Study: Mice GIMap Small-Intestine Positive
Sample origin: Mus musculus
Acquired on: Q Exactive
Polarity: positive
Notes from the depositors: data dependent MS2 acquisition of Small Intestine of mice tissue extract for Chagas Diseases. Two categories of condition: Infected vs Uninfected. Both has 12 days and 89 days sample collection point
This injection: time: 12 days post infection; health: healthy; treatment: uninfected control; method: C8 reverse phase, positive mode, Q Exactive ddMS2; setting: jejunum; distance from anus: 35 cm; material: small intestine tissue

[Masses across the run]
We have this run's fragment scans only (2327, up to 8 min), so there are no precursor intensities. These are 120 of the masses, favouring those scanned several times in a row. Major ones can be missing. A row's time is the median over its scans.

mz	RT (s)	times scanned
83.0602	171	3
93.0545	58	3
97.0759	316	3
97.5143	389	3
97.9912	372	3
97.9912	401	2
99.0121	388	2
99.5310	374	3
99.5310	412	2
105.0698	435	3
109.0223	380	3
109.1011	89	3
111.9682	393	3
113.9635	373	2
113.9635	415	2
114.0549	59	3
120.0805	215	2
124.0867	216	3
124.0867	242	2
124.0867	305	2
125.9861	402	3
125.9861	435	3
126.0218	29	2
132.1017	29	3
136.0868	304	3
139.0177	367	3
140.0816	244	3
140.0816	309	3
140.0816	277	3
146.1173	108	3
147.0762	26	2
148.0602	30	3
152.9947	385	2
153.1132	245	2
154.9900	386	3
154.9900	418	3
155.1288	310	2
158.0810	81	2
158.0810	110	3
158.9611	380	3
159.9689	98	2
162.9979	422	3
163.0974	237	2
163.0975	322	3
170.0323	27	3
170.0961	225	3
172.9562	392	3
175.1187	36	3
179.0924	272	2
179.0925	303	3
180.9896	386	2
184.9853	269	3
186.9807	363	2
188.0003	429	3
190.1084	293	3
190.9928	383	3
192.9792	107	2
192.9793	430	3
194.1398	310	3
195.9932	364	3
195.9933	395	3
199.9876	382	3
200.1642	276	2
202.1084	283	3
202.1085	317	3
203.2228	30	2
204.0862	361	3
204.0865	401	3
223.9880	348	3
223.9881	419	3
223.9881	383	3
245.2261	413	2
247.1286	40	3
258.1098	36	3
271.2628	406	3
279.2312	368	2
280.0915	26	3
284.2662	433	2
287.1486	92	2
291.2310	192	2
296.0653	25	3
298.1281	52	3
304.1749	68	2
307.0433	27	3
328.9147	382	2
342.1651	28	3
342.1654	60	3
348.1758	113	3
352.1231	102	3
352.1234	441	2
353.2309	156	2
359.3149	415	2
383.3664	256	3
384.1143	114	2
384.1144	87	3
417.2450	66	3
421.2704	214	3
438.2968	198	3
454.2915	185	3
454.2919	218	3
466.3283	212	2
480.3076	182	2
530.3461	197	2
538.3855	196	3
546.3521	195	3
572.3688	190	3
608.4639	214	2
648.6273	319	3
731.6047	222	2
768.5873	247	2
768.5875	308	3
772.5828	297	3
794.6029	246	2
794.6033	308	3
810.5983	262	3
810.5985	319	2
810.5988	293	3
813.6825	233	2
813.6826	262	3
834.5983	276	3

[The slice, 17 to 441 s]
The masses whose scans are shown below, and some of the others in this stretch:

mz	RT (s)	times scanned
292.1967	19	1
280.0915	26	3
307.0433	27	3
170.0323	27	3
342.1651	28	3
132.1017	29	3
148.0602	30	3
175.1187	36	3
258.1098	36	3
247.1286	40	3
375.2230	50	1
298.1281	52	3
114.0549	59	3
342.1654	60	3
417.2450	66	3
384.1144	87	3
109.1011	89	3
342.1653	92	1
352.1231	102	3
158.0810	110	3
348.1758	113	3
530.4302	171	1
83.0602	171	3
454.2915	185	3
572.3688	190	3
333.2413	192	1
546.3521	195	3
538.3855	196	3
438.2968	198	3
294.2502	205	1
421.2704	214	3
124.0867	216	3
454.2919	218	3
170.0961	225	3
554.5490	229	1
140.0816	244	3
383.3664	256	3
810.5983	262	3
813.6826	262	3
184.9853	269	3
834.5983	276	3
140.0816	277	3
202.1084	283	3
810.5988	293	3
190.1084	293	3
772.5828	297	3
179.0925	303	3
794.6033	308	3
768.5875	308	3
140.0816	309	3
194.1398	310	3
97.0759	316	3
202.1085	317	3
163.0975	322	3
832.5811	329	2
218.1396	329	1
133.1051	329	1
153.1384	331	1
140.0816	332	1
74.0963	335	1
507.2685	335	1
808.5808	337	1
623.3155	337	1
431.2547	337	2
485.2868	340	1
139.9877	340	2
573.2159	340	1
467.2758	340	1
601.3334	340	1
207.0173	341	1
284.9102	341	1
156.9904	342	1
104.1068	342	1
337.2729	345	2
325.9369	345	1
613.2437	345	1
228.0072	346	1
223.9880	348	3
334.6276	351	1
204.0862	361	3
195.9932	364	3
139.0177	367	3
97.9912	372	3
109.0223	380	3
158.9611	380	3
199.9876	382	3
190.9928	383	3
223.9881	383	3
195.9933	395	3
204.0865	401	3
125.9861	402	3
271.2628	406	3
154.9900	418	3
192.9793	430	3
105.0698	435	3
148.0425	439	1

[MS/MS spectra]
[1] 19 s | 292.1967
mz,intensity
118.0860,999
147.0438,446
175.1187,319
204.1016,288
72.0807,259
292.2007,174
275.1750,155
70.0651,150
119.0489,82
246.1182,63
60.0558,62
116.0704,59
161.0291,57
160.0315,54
Small ions: 72.0807 C4H10N+, 70.0651 C4H8N+. Often a marker: 70.0651 (proline immonium); isomers are possible.

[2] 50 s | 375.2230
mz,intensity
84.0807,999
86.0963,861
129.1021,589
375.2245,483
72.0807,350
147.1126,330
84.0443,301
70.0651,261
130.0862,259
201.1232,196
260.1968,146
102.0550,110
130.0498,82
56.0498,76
Tentatively Asp-Lys-Leu, CC(C)CC(NC(=O)C(CCCCN)NC(=O)C(N)CC(=O)O)C(=O)O or a related isomer (C16H30N4O6, [M+H]+). Likely class: Polypeptides.
Chance of each structure for C16H30N4O6 [M+H]+: Asp-Lys-Leu, CC(C)CC(NC(=O)C(CCCCN)NC(=O)C(N)CC(=O)O)C(=O)O, p=0.09; Asp-Lys-Ile, CCC(C)C(NC(=O)C(CCCCN)NC(=O)C(N)CC(=O)O)C(=O)O, p=0.05; something else, p=0.86
Peak formulas, by exact mass: m/z 375.2245 C16H31N4O6+ precursor; m/z 260.1968 C12H26N3O3+; m/z 201.1232 C9H17N2O3+; m/z 147.1126 C6H15N2O2+; m/z 130.0862 C6H12NO2+; m/z 130.0498 C5H8NO3+; m/z 129.1021 C6H13N2O+; m/z 102.0550 C4H8NO2+; m/z 86.0963 C5H12N+; m/z 84.0807 C5H10N+; m/z 84.0443 C4H6NO+; m/z 72.0807 C4H10N+; m/z 70.0651 C4H8N+; m/z 56.0498 C3H6N+

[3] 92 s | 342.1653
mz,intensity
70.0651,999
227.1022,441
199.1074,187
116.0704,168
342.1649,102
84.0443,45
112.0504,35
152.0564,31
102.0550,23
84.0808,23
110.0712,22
[M+H]+ of C15H23N3O6; probably Pro-Glu-Pro, O=C(O)CCC(NC(=O)C1CCCN1)C(=O)N1CCCC1C(=O)O or a near isomer. Likely class: Polypeptides.
Peak formulas, by exact mass: m/z 342.1649 C15H24N3O6+ precursor; m/z 227.1022 C10H15N2O4+; m/z 199.1074 C9H15N2O3+; m/z 116.0704 C5H10NO2+; m/z 84.0443 C4H6NO+; m/z 70.0651 C4H8N+

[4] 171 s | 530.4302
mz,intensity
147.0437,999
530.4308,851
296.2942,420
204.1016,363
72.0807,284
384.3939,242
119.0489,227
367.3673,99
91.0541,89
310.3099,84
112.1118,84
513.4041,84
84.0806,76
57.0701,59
Ion C32H56N3O3+, likely [M+H]+ of C32H55N3O3; structure open.
Chance of each structure for C32H55N3O3 [M+H]+: CCCCCCCCCCCCCCCC(=O)NCCCCN(CCCN)C(=O)C=Cc1ccc(O)cc1 (in silico), p=0.12; something else, p=0.88
Peak formulas, by exact mass: m/z 530.4308 C32H56N3O3+ precursor; m/z 513.4041 C32H53N2O3+; m/z 384.3939 C23H50N3O+; m/z 367.3673 C23H47N2O+; m/z 310.3099 C20H40NO+; m/z 296.2942 C19H38NO+; m/z 204.1016 C12H14NO2+; m/z 147.0437 C9H7O2+; m/z 119.0489 C8H7O+; m/z 112.1118 C7H14N+; m/z 91.0541 C7H7+; m/z 84.0806 C5H10N+; m/z 72.0807 C4H10N+; m/z 57.0701 C4H9+

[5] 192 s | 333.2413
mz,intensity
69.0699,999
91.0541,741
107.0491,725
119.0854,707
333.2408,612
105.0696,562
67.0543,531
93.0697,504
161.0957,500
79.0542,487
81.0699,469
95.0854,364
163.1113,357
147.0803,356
Tentatively the lipid FA 20:5;O methyl ester (C21H32O3, [M+H]+).
Peak formulas, by exact mass: m/z 333.2408 C21H33O3+ precursor; m/z 163.1113 C11H15O+; m/z 161.0957 C11H13O+; m/z 147.0803 C10H11O+; m/z 119.0854 C9H11+; m/z 107.0491 C7H7O+; m/z 105.0696 C8H9+; m/z 95.0854 C7H11+; m/z 93.0697 C7H9+; m/z 91.0541 C7H7+; m/z 81.0699 C6H9+; m/z 79.0542 C6H7+; m/z 69.0699 C5H9+; m/z 67.0543 C5H7+

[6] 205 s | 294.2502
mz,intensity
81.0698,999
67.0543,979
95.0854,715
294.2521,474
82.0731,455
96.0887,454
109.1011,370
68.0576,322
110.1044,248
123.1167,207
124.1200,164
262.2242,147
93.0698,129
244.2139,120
Tentatively the lipid FA 18:3 methyl ester (C19H32O2, [M+H]+). What was isolated is the M+1 isotope of that ion.

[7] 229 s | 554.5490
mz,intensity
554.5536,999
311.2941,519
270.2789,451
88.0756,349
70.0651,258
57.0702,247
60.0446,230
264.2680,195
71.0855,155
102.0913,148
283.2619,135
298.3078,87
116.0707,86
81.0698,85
Candidate ion formulas, none certain: C35H72NO3+, score 0.84. Top candidate: [M+H]+ of C35H71NO3. Assuming C35H72NO3+: assigned product ions: 311.2941 C20H39O2+, 283.2619 C18H35O2+, 270.2789 C17H36NO+, 264.2680 C18H34N+, 116.0707 C5H10NO2+, 102.0913 C5H12NO+, 88.0756 C4H10NO+, 81.0698 C6H9+, 71.0855 C5H11+, 70.0651 C4H8N+, 60.0446 C2H6NO+, 57.0702 C4H9+.

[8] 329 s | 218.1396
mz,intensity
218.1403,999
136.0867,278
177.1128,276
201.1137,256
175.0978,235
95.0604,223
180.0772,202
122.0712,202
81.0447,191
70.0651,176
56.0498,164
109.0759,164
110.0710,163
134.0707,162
Ion formula C11H16N5+; adduct and structure open. A better scan would help confirm this.
Peak formulas, by exact mass: m/z 218.1403 C11H16N5+ precursor; m/z 201.1137 C11H13N4+; m/z 175.0978 C9H11N4+; m/z 136.0867 C7H10N3+; m/z 134.0707 C7H8N3+; m/z 122.0712 C6H8N3+; m/z 110.0710 C5H8N3+; m/z 109.0759 C6H9N2+; m/z 95.0604 C5H7N2+; m/z 81.0447 C4H5N2+; m/z 70.0651 C4H8N+; m/z 56.0498 C3H6N+

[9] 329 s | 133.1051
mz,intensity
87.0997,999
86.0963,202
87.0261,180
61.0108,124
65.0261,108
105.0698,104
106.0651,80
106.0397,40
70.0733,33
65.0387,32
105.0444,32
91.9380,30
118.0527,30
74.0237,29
Ion formula C6H14NO2+; adduct and structure open. What was isolated is the M+1 isotope of that ion.

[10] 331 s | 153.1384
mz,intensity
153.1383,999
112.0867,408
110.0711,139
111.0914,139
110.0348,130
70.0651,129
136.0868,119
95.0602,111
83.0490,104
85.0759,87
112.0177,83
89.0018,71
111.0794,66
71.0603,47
Tentative composition C9H17N2+.

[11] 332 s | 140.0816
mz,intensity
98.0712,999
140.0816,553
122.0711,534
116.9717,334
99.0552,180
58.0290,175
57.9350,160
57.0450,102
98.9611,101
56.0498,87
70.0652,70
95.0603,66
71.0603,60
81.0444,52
Ion C6H10N3O+, likely [M+H]+ of C6H9N3O; structure open.
Peak formulas, by exact mass: m/z 140.0816 C6H10N3O+ precursor; m/z 122.0711 C6H8N3+; m/z 99.0552 C4H7N2O+; m/z 98.0712 C4H8N3+; m/z 95.0603 C5H7N2+; m/z 81.0444 C4H5N2+; m/z 71.0603 C3H7N2+; m/z 70.0652 C4H8N+; m/z 58.0290 C2H4NO+; m/z 57.0450 C2H5N2+; m/z 56.0498 C3H6N+

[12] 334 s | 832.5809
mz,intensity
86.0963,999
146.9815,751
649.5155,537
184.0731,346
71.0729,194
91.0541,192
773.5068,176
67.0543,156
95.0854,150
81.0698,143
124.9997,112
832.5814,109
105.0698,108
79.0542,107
Ion C46H84NNaO8P+, likely [M+Na]+ of C46H84NO8P; structure open. Likely class: Glycerophospholipids.
Peak formulas, by exact mass: m/z 832.5814 C46H84NNaO8P+ precursor; m/z 773.5068 C43H75NaO8P+; m/z 146.9815 C2H5NaO4P+; m/z 105.0698 C8H9+; m/z 95.0854 C7H11+; m/z 91.0541 C7H7+; m/z 86.0963 C5H12N+; m/z 81.0698 C6H9+; m/z 79.0542 C6H7+; m/z 67.0543 C5H7+

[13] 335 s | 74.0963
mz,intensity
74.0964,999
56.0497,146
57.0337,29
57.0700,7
Tentative composition C4H12N+.

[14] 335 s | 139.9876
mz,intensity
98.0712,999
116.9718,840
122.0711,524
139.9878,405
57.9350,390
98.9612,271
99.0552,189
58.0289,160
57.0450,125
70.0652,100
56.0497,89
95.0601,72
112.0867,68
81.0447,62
Not annotated.

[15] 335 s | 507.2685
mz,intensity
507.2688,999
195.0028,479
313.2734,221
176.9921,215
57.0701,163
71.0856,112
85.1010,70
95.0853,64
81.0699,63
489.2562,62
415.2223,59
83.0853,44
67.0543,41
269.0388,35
Likely the lipid LPG 16:0 (C22H45O9P, [M+Na]+).
Peak formulas, by exact mass: m/z 507.2688 C22H45NaO9P+ precursor; m/z 489.2562 C22H43NaO8P+; m/z 313.2734 C19H37O3+; m/z 195.0028 C3H9NaO6P+; m/z 176.9921 C3H7NaO5P+; m/z 95.0853 C7H11+; m/z 85.1010 C6H13+; m/z 83.0853 C6H11+; m/z 81.0699 C6H9+; m/z 71.0856 C5H11+; m/z 67.0543 C5H7+; m/z 57.0701 C4H9+

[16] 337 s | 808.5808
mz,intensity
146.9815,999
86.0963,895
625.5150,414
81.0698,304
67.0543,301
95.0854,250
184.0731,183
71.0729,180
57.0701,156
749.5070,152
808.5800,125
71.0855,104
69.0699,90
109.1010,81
Ion C44H84NNaO8P+, likely [M+Na]+ of C44H84NO8P; structure open. Likely class: Glycerophospholipids.
Peak formulas, by exact mass: m/z 808.5800 C44H84NNaO8P+ precursor; m/z 749.5070 C41H75NaO8P+; m/z 146.9815 C2H5NaO4P+; m/z 109.1010 C8H13+; m/z 95.0854 C7H11+; m/z 86.0963 C5H12N+; m/z 81.0698 C6H9+; m/z 71.0855 C5H11+; m/z 69.0699 C5H9+; m/z 67.0543 C5H7+; m/z 57.0701 C4H9+

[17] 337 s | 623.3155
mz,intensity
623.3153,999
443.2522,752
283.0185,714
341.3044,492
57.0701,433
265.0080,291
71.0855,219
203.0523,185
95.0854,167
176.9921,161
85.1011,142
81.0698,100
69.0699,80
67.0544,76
Likely the lipid LPI 18:0 (C27H53O12P, [M+Na]+).
Peak formulas, by exact mass: m/z 623.3153 C27H53NaO12P+ precursor; m/z 443.2522 C21H41NaO6P+; m/z 341.3044 C21H41O3+; m/z 283.0185 C6H13NaO9P+; m/z 265.0080 C6H11NaO8P+; m/z 203.0523 C6H12NaO6+; m/z 176.9921 C3H7NaO5P+; m/z 95.0854 C7H11+; m/z 85.1011 C6H13+; m/z 81.0698 C6H9+; m/z 71.0855 C5H11+; m/z 69.0699 C5H9+; m/z 67.0544 C5H7+; m/z 57.0701 C4H9+

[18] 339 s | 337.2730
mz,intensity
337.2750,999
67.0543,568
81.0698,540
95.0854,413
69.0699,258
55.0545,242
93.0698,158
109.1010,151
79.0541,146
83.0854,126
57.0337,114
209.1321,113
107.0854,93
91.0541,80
Likely the lipid MG 18:2 (C21H38O4, [M+H-H2O]+).
Peak formulas, by exact mass: m/z 337.2750 C21H37O3+ precursor; m/z 109.1010 C8H13+; m/z 107.0854 C8H11+; m/z 95.0854 C7H11+; m/z 93.0698 C7H9+; m/z 91.0541 C7H7+; m/z 83.0854 C6H11+; m/z 81.0698 C6H9+; m/z 79.0541 C6H7+; m/z 69.0699 C5H9+; m/z 67.0543 C5H7+; m/z 57.0337 C3H5O+; m/z 55.0545 C4H7+

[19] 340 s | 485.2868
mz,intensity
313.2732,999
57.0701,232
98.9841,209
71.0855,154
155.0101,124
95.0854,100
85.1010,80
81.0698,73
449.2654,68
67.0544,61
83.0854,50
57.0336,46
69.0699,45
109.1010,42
Appears at about the same time as scan 15, and the two masses fit one molecule, C22H45O9P, as [M+Na]+ there and [M+H]+ here. Tentatively the lipid LPG 16:0 (C22H45O9P, [M+H]+).
Peak formulas, by exact mass: m/z 449.2654 C22H42O7P+; m/z 313.2732 C19H37O3+; m/z 155.0101 C3H8O5P+; m/z 109.1010 C8H13+; m/z 98.9841 H4O4P+; m/z 95.0854 C7H11+; m/z 85.1010 C6H13+; m/z 83.0854 C6H11+; m/z 81.0698 C6H9+; m/z 71.0855 C5H11+; m/z 69.0699 C5H9+; m/z 67.0544 C5H7+; m/z 57.0701 C4H9+; m/z 57.0336 C3H5O+

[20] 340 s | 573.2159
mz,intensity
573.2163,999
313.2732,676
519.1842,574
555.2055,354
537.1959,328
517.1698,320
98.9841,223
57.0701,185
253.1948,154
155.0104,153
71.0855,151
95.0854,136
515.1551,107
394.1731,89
Neutral losses: H2O to 555.2055, 2 H2O to 537.1959, 3 H2O to 519.1842. Small ions: 95.0854 C7H11+, 71.0855 C5H11+, 57.0701 C4H9+.

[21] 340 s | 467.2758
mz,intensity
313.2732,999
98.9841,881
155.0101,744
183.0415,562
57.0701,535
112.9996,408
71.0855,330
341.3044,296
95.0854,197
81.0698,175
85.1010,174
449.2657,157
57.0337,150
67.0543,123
Tentative composition C22H44O8P+.
Peak formulas, by exact mass: m/z 449.2657 C22H42O7P+; m/z 341.3044 C21H41O3+; m/z 313.2732 C19H37O3+; m/z 183.0415 C5H12O5P+; m/z 155.0101 C3H8O5P+; m/z 112.9996 CH6O4P+; m/z 98.9841 H4O4P+; m/z 95.0854 C7H11+; m/z 85.1010 C6H13+; m/z 81.0698 C6H9+; m/z 71.0855 C5H11+; m/z 67.0543 C5H7+; m/z 57.0701 C4H9+; m/z 57.0337 C3H5O+

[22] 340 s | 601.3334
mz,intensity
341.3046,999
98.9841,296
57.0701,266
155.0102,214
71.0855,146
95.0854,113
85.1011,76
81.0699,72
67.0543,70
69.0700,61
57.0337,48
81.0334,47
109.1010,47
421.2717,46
Appears at about the same time as scan 17, and together they fit one molecule, C27H53O12P, as [M+Na]+ there and [M+H]+ here. Lipid LPI 18:0 (C27H53O12P, [M+H]+); chains and positions are not fixed.
Peak formulas, by exact mass: m/z 421.2717 C21H42O6P+; m/z 341.3046 C21H41O3+; m/z 155.0102 C3H8O5P+; m/z 109.1010 C8H13+; m/z 98.9841 H4O4P+; m/z 95.0854 C7H11+; m/z 85.1011 C6H13+; m/z 81.0699 C6H9+; m/z 81.0334 C5H5O+; m/z 71.0855 C5H11+; m/z 69.0700 C5H9+; m/z 67.0543 C5H7+; m/z 57.0701 C4H9+; m/z 57.0337 C3H5O+

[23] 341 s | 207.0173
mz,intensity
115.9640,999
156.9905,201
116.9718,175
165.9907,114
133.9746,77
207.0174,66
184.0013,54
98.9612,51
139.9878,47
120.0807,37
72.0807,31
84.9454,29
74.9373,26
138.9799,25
Reads as inorganic or metal-containing ion.

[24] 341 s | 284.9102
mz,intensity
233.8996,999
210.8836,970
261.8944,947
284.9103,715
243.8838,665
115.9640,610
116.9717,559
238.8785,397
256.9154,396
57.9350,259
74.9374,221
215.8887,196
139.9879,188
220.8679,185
Reads as inorganic or metal-containing ion.

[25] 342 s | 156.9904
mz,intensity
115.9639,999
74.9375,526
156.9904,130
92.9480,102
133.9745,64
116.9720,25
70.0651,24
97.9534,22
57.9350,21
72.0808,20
Reads as inorganic or metal-containing ion.

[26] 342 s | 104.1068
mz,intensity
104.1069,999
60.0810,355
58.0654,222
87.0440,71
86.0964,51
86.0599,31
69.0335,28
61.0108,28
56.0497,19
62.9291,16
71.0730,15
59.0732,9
Tentatively Choline, C[N+](C)(C)CCO or a related isomer (C5H14NO, [M]+). Likely class: Organonitrogen compounds.
Chance of each structure for C5H14NO [M]+: Choline, C[N+](C)(C)CCO, p=0.47; something else, p=0.53
Peak formulas, by exact mass: m/z 104.1069 C5H14NO+ precursor; m/z 86.0964 C5H12N+; m/z 60.0810 C3H10N+; m/z 58.0654 C3H8N+; m/z 56.0497 C3H6N+

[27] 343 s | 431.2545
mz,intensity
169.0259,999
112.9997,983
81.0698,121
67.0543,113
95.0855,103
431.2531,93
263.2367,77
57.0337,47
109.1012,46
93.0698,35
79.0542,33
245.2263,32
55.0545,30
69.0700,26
Tentative composition C20H41NaO6P+. A better scan would help confirm this.
Chance of each structure for C20H41O6P [M+Na]+: CCCCCCCCCCCCCCCC1OCC(COP(=O)(O)OC)O1 (in silico), p=0.11; something else, p=0.89
Peak formulas, by exact mass: m/z 431.2531 C20H41NaO6P+ precursor; m/z 263.2367 C18H31O+; m/z 109.1012 C8H13+; m/z 95.0855 C7H11+; m/z 81.0698 C6H9+; m/z 67.0543 C5H7+; m/z 57.0337 C3H5O+

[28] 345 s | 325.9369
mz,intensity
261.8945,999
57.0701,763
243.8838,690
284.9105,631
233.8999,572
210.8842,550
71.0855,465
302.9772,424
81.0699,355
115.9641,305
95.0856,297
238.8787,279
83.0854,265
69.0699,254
Reads as inorganic or metal-containing ion.

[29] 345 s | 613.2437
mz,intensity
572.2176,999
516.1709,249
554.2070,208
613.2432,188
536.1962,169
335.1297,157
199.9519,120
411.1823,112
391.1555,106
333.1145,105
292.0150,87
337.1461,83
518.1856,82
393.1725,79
Candidate ion formulas, none certain: C27H42N4O8PS+, score 0.13.

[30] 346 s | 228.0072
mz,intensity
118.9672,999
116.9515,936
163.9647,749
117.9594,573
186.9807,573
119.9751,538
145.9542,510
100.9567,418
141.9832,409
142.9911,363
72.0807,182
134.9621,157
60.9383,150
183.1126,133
Reads as inorganic or metal-containing ion.

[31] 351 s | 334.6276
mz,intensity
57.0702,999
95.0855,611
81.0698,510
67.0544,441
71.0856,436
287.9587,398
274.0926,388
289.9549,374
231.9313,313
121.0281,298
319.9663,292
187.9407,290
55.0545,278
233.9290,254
Small ions: 95.0855 C7H11+, 81.0698 C6H9+, 71.0856 C5H11+, 67.0544 C5H7+, 57.0702 C4H9+, 55.0545 C4H7+.

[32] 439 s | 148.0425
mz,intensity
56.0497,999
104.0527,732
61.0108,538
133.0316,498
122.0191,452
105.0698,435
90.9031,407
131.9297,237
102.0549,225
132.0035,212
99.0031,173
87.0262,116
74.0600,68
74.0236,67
Tentative composition C5H10NO2S+.
Peak formulas, by exact mass: m/z 104.0527 C4H10NS+; m/z 102.0549 C4H8NO2+; m/z 87.0262 C4H7S+; m/z 74.0600 C3H8NO+; m/z 74.0236 C2H4NO2+; m/z 61.0108 C2H5S+; m/z 56.0497 C3H6N+

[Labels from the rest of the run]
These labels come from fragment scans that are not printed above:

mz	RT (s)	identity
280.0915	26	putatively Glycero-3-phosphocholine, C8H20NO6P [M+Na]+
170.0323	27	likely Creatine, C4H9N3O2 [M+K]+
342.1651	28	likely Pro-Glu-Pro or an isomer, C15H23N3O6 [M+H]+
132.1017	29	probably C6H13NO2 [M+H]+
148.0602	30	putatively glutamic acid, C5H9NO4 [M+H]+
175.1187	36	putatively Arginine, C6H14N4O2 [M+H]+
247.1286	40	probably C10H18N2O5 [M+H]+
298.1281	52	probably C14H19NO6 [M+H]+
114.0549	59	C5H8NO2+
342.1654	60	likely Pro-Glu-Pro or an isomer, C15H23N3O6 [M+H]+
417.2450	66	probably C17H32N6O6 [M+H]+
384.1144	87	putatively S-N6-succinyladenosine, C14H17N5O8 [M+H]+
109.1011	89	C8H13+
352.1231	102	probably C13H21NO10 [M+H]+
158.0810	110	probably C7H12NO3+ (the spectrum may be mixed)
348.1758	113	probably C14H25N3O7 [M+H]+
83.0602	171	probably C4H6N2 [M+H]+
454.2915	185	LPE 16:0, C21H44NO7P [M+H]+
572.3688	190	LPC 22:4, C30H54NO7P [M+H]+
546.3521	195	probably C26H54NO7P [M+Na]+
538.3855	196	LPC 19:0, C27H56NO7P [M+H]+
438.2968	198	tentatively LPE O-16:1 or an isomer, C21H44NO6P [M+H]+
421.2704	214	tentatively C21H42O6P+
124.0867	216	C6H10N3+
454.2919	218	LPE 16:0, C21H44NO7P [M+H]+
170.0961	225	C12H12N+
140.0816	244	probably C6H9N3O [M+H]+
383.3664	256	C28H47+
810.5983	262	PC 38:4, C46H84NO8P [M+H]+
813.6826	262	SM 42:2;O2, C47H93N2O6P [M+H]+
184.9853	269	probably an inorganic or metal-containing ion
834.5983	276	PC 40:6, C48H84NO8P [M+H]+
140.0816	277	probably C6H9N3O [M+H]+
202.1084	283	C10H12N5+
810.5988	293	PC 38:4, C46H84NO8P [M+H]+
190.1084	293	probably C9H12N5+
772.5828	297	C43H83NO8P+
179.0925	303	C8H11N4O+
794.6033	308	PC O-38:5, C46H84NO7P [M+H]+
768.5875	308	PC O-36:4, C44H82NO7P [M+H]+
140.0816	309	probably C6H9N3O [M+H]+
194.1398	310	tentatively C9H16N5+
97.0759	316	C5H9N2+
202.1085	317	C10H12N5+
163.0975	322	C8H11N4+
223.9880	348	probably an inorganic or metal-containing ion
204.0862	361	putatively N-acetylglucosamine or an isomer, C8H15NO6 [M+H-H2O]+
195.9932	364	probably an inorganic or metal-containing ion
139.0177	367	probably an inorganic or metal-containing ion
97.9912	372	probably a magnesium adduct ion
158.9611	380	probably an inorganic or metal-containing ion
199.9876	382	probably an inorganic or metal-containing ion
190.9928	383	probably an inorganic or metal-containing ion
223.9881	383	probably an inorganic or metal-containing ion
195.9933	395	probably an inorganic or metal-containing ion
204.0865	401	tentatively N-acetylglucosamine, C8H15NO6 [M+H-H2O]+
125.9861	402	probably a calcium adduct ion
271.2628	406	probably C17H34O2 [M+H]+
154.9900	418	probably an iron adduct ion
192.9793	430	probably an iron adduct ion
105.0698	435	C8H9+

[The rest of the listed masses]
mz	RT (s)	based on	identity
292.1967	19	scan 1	no label
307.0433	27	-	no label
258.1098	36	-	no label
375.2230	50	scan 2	tentatively Asp-Lys-Leu or an isomer, C16H30N4O6 [M+H]+
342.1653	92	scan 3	likely Pro-Glu-Pro or an isomer, C15H23N3O6 [M+H]+
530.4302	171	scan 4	probably C32H55N3O3 [M+H]+
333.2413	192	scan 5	tentatively FA 20:5;O methyl ester, C21H32O3 [M+H]+
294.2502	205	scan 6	perhaps an isotope peak of C19H33O2+
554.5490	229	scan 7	no label
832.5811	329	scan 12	probably C46H84NO8P [M+Na]+
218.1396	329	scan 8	probably C11H16N5+
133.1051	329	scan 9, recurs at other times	perhaps an isotope peak of C6H14NO2+ (perhaps background, or a peak's tail)
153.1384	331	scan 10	tentatively C9H17N2+
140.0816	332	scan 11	probably C6H9N3O [M+H]+
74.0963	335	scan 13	tentatively C4H12N+
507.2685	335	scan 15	likely LPG 16:0, C22H45O9P [M+Na]+
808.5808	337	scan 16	probably C44H84NO8P [M+Na]+
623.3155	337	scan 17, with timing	probably [M+Na]+ of the molecule that gives 601.3334 (LPI 18:0)
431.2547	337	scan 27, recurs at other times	tentatively C20H41NaO6P+ (perhaps background, or a peak's tail)
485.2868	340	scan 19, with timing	probably [M+H]+ of the molecule that gives 507.2685 (likely LPG 16:0)
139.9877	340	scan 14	no label
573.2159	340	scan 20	no label
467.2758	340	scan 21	tentatively C22H44O8P+
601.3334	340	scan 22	LPI 18:0, C27H53O12P [M+H]+
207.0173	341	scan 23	probably an inorganic or metal-containing ion
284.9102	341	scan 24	probably an inorganic or metal-containing ion
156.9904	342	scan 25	probably an inorganic or metal-containing ion
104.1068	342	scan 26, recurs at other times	tentatively Choline or an isomer, C5H14NO [M]+ (perhaps background, or a peak's tail)
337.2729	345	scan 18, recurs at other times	likely MG 18:2, C21H38O4 [M+H-H2O]+ (perhaps background, or a peak's tail)
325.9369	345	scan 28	probably an inorganic or metal-containing ion
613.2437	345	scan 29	no label
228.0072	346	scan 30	probably an inorganic or metal-containing ion
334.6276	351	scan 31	no label
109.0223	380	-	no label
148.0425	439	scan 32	tentatively C5H10NO2S+

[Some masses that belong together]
- At 335 s, 2 masses probably come from one molecule, likely LPG 16:0 (C22H45O9P): 507.2685 [M+Na]+ and 485.2868 [M+H]+.
- At 340 s, 2 masses probably come from one molecule, LPI 18:0 (C27H53O12P): 601.3334 [M+H]+ and 623.3155 [M+Na]+.